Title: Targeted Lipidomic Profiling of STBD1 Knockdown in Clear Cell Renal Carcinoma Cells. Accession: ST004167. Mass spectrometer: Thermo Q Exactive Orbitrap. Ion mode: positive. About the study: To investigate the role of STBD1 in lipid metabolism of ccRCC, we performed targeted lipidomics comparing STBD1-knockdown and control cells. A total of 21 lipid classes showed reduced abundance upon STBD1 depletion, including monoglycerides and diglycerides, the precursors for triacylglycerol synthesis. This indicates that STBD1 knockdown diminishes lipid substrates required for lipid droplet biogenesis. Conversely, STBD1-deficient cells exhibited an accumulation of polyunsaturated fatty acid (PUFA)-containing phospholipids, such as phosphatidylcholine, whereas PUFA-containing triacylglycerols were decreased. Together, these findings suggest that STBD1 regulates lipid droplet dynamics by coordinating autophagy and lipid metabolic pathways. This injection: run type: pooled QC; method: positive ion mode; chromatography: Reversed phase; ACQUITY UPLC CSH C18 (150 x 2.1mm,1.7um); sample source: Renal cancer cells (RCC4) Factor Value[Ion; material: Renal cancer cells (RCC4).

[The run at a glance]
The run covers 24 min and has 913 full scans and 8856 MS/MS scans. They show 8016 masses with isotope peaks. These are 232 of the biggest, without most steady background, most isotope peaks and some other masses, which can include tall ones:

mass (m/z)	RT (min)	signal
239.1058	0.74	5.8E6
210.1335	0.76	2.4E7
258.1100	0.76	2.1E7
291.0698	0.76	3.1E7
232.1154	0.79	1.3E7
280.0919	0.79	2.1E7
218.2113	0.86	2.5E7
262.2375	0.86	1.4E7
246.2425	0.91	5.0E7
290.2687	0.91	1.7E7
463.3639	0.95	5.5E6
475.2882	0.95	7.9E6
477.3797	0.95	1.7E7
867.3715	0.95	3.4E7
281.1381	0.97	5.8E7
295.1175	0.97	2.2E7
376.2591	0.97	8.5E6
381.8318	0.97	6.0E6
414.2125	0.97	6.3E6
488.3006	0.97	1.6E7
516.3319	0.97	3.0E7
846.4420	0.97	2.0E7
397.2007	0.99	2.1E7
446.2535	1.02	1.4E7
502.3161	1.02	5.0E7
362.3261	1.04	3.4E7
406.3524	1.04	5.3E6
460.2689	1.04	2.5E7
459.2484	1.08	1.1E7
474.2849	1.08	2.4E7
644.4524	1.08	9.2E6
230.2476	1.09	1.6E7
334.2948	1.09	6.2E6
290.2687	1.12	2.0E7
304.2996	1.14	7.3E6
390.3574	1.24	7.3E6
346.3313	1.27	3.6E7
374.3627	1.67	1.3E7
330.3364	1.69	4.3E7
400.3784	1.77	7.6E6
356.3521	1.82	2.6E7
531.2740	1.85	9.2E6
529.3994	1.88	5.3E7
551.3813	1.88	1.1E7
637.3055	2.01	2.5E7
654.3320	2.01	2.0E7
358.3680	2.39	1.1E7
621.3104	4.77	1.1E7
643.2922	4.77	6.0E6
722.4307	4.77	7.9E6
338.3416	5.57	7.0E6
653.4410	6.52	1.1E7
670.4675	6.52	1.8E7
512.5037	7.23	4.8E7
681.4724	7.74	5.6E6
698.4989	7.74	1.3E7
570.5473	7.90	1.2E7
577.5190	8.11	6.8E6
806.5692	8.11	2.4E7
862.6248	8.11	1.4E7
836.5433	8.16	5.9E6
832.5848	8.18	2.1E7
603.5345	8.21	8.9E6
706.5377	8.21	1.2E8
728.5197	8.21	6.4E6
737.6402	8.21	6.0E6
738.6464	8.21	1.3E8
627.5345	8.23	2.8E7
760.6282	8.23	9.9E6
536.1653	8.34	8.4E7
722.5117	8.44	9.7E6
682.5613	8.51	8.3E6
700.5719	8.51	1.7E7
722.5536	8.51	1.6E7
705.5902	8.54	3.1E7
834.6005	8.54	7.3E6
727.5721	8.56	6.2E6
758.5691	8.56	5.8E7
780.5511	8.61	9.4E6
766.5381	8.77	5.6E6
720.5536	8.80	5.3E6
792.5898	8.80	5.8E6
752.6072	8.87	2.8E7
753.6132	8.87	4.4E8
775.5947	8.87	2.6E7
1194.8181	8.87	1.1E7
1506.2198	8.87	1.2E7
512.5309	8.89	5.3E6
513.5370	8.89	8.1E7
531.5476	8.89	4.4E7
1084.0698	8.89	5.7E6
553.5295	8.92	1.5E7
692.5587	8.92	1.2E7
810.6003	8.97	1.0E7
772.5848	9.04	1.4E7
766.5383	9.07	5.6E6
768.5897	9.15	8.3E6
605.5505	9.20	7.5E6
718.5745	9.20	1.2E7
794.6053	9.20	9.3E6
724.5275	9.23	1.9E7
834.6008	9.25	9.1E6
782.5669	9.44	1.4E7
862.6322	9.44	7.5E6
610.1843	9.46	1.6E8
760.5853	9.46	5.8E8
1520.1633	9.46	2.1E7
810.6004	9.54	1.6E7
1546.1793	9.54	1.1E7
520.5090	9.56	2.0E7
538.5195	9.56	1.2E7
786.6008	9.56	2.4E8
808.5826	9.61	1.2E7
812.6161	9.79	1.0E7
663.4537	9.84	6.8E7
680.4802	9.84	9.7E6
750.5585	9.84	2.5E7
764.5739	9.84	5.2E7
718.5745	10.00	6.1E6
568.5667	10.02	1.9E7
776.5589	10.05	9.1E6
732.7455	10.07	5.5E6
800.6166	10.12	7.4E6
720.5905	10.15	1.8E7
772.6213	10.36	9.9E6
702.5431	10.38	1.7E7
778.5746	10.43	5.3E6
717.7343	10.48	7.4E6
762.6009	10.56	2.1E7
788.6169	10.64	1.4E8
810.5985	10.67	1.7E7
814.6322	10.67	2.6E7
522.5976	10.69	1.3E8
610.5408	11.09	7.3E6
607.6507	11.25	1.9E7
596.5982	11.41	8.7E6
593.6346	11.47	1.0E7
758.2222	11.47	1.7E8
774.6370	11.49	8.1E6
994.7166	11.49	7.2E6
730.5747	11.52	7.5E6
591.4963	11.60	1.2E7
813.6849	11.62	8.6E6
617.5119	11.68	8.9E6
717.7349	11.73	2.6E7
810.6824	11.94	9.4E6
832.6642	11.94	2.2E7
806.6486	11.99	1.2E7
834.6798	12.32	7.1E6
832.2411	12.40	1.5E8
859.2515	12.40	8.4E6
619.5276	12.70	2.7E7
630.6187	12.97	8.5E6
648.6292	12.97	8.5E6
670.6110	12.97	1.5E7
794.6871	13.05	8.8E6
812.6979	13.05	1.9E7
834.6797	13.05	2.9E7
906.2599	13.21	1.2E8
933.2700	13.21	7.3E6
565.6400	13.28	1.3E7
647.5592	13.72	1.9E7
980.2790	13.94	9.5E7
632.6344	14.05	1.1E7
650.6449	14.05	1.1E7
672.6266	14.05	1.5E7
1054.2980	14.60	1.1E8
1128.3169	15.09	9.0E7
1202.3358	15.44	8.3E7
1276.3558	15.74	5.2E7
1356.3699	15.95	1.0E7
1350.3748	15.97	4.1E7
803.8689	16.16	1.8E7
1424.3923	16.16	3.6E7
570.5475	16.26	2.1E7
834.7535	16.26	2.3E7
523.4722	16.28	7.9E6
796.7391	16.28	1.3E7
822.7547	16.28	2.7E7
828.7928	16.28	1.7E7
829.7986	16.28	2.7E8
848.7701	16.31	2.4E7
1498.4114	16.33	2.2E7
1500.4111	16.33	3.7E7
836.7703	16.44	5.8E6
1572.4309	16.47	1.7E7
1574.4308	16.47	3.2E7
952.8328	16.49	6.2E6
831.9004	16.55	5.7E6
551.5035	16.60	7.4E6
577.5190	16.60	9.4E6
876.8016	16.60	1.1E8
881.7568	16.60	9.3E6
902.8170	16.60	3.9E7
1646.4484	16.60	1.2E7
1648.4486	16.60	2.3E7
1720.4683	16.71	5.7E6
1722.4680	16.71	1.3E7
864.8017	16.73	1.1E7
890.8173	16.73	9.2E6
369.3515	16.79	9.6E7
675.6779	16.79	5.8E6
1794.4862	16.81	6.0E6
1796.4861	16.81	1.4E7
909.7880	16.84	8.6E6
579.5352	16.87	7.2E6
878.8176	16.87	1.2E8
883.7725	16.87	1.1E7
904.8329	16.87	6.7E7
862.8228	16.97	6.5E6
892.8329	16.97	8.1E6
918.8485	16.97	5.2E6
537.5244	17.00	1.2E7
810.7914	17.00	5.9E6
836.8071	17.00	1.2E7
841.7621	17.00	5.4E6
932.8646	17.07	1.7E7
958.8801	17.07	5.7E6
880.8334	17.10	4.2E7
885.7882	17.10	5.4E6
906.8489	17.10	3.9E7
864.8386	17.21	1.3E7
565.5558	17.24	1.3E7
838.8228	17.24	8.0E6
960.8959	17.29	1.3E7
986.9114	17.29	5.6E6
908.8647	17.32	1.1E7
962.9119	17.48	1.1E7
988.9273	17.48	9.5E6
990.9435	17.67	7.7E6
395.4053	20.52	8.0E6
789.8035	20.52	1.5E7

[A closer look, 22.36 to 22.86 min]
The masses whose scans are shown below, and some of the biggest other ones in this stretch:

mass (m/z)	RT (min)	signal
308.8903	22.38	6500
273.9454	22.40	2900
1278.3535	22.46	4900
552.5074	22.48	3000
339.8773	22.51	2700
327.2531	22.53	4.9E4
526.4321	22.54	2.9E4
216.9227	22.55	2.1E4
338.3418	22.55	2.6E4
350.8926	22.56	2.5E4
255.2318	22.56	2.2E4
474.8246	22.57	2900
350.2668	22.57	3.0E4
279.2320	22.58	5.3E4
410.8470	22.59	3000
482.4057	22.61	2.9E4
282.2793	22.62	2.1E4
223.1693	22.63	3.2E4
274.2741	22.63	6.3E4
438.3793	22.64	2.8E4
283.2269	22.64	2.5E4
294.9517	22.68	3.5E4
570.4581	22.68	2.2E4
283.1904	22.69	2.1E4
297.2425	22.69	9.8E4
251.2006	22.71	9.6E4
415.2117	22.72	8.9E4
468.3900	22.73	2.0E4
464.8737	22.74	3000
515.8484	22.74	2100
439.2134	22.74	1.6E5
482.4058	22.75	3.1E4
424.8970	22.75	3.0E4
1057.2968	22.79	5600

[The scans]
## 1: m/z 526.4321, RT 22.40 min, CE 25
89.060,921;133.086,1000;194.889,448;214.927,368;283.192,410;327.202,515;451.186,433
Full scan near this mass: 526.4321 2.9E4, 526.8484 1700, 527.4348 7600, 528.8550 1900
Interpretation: Likely formula C27H56O8 ([M+NH4]+, ion C27H60NO8+). (p = 0.93). Likely class: Organooxygen compounds.
Fragment ions: m/z 283.192 C16H27O4+; m/z 327.202 C14H31O8+

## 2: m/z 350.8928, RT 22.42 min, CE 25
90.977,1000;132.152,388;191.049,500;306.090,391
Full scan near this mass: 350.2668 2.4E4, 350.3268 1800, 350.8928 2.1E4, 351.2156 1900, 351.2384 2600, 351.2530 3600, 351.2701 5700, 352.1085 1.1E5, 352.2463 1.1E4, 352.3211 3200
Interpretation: Likely inorganic or metal-containing ion. A better scan would help confirm this. (p = 0.78)

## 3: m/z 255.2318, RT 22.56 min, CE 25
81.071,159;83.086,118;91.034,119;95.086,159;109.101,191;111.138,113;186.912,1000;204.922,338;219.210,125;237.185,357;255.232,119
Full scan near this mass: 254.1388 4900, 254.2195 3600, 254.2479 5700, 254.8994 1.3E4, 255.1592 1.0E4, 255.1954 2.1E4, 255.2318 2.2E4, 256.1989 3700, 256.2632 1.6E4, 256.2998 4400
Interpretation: Ion formula probably C16H31O2+. Some main peaks are unassigned, so the spectrum may be mixed. The spectrum may be mixed.

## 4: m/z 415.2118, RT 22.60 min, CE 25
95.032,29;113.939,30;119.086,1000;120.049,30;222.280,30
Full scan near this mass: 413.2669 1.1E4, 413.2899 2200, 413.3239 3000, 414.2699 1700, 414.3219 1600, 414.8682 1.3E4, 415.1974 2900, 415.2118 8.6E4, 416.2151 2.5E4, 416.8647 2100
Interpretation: Ion formula probably C24H31O6+. (p = 0.76).
Fragment ions: m/z 119.086 C9H11+

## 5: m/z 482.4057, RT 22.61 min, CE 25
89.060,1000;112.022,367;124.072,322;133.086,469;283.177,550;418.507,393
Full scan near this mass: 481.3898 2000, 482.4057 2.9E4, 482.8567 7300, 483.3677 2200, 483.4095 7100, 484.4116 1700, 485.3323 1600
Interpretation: Likely formula C25H52O7 ([M+NH4]+, ion C25H56NO7+). (p = 0.94). Likely class: Organooxygen compounds.
Fragment ions: m/z 283.177 C12H27O7+

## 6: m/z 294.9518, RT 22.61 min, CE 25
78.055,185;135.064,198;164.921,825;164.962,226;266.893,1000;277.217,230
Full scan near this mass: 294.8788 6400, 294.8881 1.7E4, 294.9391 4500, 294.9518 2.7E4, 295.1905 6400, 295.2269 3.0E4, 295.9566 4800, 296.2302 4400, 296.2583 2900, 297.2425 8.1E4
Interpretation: Likely inorganic or metal-containing ion. A better scan would help confirm this. (p = 0.78) The spectrum may be mixed.

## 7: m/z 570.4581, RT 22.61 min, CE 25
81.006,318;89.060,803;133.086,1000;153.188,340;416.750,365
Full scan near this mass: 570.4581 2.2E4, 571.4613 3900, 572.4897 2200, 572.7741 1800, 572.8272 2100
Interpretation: Likely formula C29H60O9 ([M+NH4]+, ion C29H64NO9+). (p = 0.73).
Ranked candidates for C29H60O9 [M+NH4]+: CC(C)CCCCCCCCCCOCCOCCOCCOCCOCCOCCOCCOCCO 0.06; CCCCCCCCCCCCCOCCOCCOCCOCCOCCOCCOCCOCCO 0.04; not listed 0.90
Fragment ions: m/z 89.060 C4H9O2+; m/z 133.086 C6H13O3+

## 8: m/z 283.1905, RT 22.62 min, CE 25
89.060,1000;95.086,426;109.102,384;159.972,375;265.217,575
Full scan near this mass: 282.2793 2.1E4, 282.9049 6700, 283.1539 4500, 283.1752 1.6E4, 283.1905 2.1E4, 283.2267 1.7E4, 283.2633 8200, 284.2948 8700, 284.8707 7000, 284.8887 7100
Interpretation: Ion formula probably C16H27O4+. (p = 0.68) The spectrum may be mixed.
Fragment ions: m/z 95.086 C7H11+; m/z 109.102 C8H13+

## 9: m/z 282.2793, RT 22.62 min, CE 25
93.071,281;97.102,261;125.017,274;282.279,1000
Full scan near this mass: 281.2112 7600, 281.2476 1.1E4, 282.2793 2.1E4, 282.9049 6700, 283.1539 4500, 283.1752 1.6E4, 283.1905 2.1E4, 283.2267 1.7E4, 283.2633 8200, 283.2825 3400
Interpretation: Composition C18H36NO+; not identified further. (p = 0.97).
Fragment ions: m/z 93.071 C7H9+; m/z 97.102 C7H13+; m/z 282.279 C18H36NO+ precursor

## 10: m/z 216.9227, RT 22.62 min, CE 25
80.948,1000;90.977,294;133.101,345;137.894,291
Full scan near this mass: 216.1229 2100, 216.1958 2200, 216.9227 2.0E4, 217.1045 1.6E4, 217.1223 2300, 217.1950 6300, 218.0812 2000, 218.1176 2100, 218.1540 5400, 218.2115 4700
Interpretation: Likely inorganic or metal-containing ion. (p = 0.65) The spectrum may be mixed.

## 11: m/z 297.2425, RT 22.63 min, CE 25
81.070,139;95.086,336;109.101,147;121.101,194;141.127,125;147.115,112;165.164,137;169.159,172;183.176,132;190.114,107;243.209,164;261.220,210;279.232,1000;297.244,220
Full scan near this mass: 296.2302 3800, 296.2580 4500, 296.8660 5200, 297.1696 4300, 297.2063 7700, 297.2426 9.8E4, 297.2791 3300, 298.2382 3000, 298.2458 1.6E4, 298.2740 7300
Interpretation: Composition C18H33O3+; not identified further.

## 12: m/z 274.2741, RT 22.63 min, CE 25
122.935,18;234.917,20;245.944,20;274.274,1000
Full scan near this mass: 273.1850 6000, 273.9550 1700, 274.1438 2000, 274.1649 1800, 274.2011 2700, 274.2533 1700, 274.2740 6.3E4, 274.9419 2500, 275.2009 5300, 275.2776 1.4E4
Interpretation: Ion formula probably C16H36NO2+.

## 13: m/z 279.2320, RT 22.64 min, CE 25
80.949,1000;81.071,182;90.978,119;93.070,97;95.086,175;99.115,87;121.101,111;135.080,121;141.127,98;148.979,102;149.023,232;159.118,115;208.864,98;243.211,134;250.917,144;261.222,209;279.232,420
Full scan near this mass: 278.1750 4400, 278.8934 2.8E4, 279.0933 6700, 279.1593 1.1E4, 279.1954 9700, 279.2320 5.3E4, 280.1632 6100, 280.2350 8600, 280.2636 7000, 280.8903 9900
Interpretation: Composition C18H31O2+; not identified further. A better scan would help confirm this. The spectrum may be mixed.

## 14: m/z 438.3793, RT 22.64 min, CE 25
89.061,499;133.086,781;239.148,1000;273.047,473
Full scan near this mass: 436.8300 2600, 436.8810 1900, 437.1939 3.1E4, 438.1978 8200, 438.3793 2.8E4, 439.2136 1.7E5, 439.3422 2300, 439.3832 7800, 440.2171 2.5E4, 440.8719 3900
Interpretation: Ion formula probably C23H52NO6+.

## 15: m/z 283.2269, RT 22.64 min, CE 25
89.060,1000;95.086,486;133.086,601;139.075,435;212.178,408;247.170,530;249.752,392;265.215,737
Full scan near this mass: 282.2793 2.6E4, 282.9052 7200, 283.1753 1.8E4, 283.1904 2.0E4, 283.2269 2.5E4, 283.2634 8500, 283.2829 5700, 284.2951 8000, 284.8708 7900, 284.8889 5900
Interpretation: Ion formula probably C17H31O3+. (p = 0.88) The spectrum may be mixed.
Fragment ions: m/z 95.086 C7H11+

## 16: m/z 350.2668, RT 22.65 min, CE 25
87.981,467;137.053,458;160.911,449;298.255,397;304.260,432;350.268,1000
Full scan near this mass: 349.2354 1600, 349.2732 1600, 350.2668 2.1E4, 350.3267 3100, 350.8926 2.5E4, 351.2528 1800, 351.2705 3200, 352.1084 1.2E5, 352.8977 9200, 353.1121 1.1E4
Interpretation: Composition C19H37NNaO3+; not identified further. A better scan would help confirm this. Some main peaks are unassigned, so the spectrum may be mixed.

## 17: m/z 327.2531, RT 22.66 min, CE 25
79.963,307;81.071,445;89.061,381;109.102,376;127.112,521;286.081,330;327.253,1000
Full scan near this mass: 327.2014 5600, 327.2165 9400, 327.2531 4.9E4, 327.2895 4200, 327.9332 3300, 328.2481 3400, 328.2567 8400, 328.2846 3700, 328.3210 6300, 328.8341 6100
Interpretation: Composition C19H35O4+; not identified further. (p = 1.00).
Fragment ions: m/z 81.071 C6H9+; m/z 109.102 C8H13+; m/z 127.112 C8H15O+; m/z 327.253 C19H35O4+ precursor

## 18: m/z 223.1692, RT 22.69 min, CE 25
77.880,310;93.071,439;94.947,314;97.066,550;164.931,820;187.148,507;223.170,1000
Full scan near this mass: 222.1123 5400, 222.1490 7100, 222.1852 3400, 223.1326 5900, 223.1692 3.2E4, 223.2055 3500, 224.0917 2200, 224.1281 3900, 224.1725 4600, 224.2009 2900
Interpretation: Composition C14H23O2+; not identified further. A better scan would help confirm this. (p = 0.92).
Ranked candidates for C14H22O2 [M+H]+: CC1(C)CCCC2C3CC(=O)OC3CCC21 0.10; CC12CCC3CCCCC3(C)C1CC(=O)O2 0.07; 13-oxadispiro[4.1.57.35]pentadecan-14-one, O=C1CC2(CCCC2)CC2(CCCCC2)O1 0.06; methyl 3-(4-methylpent-3-enyl)cyclohex-3-ene-1-carboxylate, COC(=O)C1CCC=C(CCC=C(C)C)C1 0.03; not listed 0.74
Fragment ions: m/z 93.071 C7H9+; m/z 97.066 C6H9O+; m/z 187.148 C14H19+ (loss of 2 H2O); m/z 223.170 C14H23O2+ precursor

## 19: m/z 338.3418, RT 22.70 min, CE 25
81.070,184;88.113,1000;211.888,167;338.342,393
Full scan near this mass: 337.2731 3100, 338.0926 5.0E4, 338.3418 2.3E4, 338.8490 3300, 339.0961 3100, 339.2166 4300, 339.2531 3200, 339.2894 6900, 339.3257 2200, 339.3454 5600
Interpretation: Composition C22H44NO+; not identified further. (p = 0.95).
Ranked candidates for C22H43NO [M+H]+: N-pentylheptadec-9-enamide, CCCCCCCC=CCCCCCCCC(=O)NCCCCC 0.35; N,N-dipentyldodec-2-enamide, CCCCCCCCCC=CC(=O)N(CCCCC)CCCCC 0.05; not listed 0.60
Fragment ions: m/z 81.070 C6H9+; m/z 88.113 C5H14N+; m/z 338.342 C22H44NO+ precursor

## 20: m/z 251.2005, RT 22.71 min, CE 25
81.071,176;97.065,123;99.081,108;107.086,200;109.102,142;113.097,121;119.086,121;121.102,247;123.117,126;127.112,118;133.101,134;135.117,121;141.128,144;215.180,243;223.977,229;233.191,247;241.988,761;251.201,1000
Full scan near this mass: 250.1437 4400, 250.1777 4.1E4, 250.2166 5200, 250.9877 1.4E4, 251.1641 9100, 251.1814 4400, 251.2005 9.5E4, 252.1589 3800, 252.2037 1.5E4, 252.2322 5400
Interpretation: Composition C16H27O2+; not identified further. (p = 0.91).
Fragment ions: m/z 81.071 C6H9+; m/z 97.065 C6H9O+; m/z 99.081 C6H11O+; m/z 107.086 C8H11+; m/z 109.102 C8H13+; m/z 113.097 C7H13O+; m/z 119.086 C9H11+; m/z 121.102 C9H13+; m/z 123.117 C9H15+; m/z 127.112 C8H15O+; m/z 133.101 C10H13+; m/z 135.117 C10H15+; m/z 141.128 C9H17O+; m/z 215.180 C16H23+ (loss of 2 H2O); m/z 233.191 C16H25O+ (loss of H2O); m/z 251.201 C16H27O2+ precursor

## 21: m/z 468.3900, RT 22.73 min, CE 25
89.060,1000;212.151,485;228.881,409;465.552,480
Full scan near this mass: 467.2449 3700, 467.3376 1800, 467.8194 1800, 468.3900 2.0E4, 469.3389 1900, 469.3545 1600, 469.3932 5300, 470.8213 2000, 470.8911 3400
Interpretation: Ion formula probably C24H54NO7+. Some main peaks are unassigned, so the spectrum may be mixed.

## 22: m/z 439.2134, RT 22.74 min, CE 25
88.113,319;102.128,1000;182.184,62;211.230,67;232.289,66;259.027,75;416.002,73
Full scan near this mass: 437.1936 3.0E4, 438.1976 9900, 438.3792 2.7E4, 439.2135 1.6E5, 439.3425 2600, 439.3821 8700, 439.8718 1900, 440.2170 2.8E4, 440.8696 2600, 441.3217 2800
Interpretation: Fragments with one fitting formula: 102.128 C6H16N+, 88.113 C5H14N+. Candidate ion formulas, none certain: C26H32ClN2O2+, score 0.12.

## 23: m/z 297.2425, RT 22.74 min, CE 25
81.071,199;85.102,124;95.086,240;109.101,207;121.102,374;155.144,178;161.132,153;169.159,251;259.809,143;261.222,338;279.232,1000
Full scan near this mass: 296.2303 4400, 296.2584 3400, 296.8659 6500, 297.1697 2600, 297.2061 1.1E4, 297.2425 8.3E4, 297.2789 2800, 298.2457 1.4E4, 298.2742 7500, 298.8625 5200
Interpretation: Composition C18H33O3+; not identified further. (p = 1.00).
Fragment ions: m/z 81.071 C6H9+; m/z 85.102 C6H13+; m/z 95.086 C7H11+; m/z 109.101 C8H13+; m/z 121.102 C9H13+; m/z 155.144 C10H19O+; m/z 161.132 C12H17+; m/z 169.159 C11H21O+; m/z 261.222 C18H29O+ (loss of 2 H2O)

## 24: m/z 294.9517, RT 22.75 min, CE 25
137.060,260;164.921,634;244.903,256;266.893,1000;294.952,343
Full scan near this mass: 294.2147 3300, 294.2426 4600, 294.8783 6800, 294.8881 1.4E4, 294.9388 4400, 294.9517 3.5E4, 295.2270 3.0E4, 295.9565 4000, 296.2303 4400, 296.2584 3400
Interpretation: Likely inorganic or metal-containing ion. (p = 0.65) The spectrum may be mixed.

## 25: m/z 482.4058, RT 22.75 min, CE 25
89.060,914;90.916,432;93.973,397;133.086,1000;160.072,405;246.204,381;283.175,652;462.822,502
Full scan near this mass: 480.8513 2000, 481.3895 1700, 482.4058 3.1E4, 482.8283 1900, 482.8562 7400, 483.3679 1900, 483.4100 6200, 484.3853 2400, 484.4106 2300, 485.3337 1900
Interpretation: Composition C25H56NO7+; not identified further. A better scan would help confirm this.

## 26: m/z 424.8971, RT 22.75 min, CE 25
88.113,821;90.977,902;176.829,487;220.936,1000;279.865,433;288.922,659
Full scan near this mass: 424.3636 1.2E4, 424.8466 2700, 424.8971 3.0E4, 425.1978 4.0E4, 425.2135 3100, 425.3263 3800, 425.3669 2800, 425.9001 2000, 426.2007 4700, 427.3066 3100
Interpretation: Likely inorganic or metal-containing ion. (p = 0.80) The spectrum may be mixed.

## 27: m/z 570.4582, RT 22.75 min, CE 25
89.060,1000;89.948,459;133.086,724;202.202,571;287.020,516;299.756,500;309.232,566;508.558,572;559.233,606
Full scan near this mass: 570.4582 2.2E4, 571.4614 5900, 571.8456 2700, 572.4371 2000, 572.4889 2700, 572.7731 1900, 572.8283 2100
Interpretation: Ion formula probably C29H64NO9+. A better scan would help confirm this.

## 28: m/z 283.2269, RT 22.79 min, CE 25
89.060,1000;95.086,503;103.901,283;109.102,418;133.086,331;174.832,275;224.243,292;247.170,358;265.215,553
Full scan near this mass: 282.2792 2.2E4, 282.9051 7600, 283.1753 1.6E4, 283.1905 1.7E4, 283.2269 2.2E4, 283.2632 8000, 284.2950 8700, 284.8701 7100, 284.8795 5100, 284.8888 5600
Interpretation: Ion formula probably C17H31O3+. A better scan would help confirm this. (p = 0.86) The spectrum may be mixed.
Fragment ions: m/z 95.086 C7H11+; m/z 109.102 C8H13+

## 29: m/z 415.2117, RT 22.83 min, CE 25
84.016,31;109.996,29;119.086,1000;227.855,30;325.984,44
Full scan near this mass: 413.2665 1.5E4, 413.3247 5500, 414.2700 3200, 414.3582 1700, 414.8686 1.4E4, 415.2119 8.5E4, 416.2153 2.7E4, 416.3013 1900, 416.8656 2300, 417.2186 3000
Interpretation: Composition C24H31O6+; not identified further. (p = 0.92).
Fragment ions: m/z 119.086 C9H11+

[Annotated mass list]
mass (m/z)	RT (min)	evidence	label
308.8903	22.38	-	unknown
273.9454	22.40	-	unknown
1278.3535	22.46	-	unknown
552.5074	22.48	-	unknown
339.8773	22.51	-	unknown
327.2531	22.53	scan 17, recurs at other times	C19H35O4+ (perhaps background, or a peak's tail)
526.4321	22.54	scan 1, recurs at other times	probably C27H56O8 [M+NH4]+ (perhaps background, or a peak's tail)
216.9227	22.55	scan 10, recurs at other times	probably an inorganic or metal-containing ion (perhaps background, or a peak's tail)
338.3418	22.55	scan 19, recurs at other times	C22H44NO+ (perhaps background, or a peak's tail)
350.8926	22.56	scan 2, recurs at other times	probably an inorganic or metal-containing ion (perhaps background, or a peak's tail)
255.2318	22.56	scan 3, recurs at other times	tentatively C16H31O2+ (the spectrum may be mixed) (perhaps background, or a peak's tail)
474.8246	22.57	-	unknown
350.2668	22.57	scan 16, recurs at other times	probably C19H37NNaO3+ (the spectrum may be mixed) (perhaps background, or a peak's tail)
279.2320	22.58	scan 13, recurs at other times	probably C18H31O2+ (the spectrum may be mixed) (perhaps background, or a peak's tail)
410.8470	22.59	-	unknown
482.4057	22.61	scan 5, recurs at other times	probably C25H52O7 [M+NH4]+ (perhaps background, or a peak's tail)
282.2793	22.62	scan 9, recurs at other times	C18H36NO+ (perhaps background, or a peak's tail)
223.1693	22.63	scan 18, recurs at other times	probably C14H23O2+ (perhaps background, or a peak's tail)
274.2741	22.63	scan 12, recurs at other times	tentatively C16H36NO2+ (perhaps background, or a peak's tail)
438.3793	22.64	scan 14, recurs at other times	tentatively C23H52NO6+ (perhaps background, or a peak's tail)
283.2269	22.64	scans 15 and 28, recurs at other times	tentatively C17H31O3+ (the spectrum may be mixed) (perhaps background, or a peak's tail)
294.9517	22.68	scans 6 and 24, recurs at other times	probably an inorganic or metal-containing ion (perhaps background, or a peak's tail)
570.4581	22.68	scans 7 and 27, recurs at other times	probably C29H60O9 [M+NH4]+ (perhaps background, or a peak's tail)
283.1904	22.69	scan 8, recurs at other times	tentatively C16H27O4+ (the spectrum may be mixed) (perhaps background, or a peak's tail)
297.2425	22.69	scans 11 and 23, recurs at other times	probably C18H33O3+ (perhaps background, or a peak's tail)
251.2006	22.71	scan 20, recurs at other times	C16H27O2+ (perhaps background, or a peak's tail)
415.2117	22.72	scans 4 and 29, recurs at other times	tentatively C24H31O6+ (perhaps background, or a peak's tail)
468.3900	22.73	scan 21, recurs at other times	tentatively C24H54NO7+ (the spectrum may be mixed) (perhaps background, or a peak's tail)
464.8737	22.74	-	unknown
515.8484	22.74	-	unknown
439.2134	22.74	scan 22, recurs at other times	unknown (perhaps background, or a peak's tail)
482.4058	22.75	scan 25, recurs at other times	probably C25H56NO7+ (perhaps background, or a peak's tail)
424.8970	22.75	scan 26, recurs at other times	probably an inorganic or metal-containing ion (perhaps background, or a peak's tail)
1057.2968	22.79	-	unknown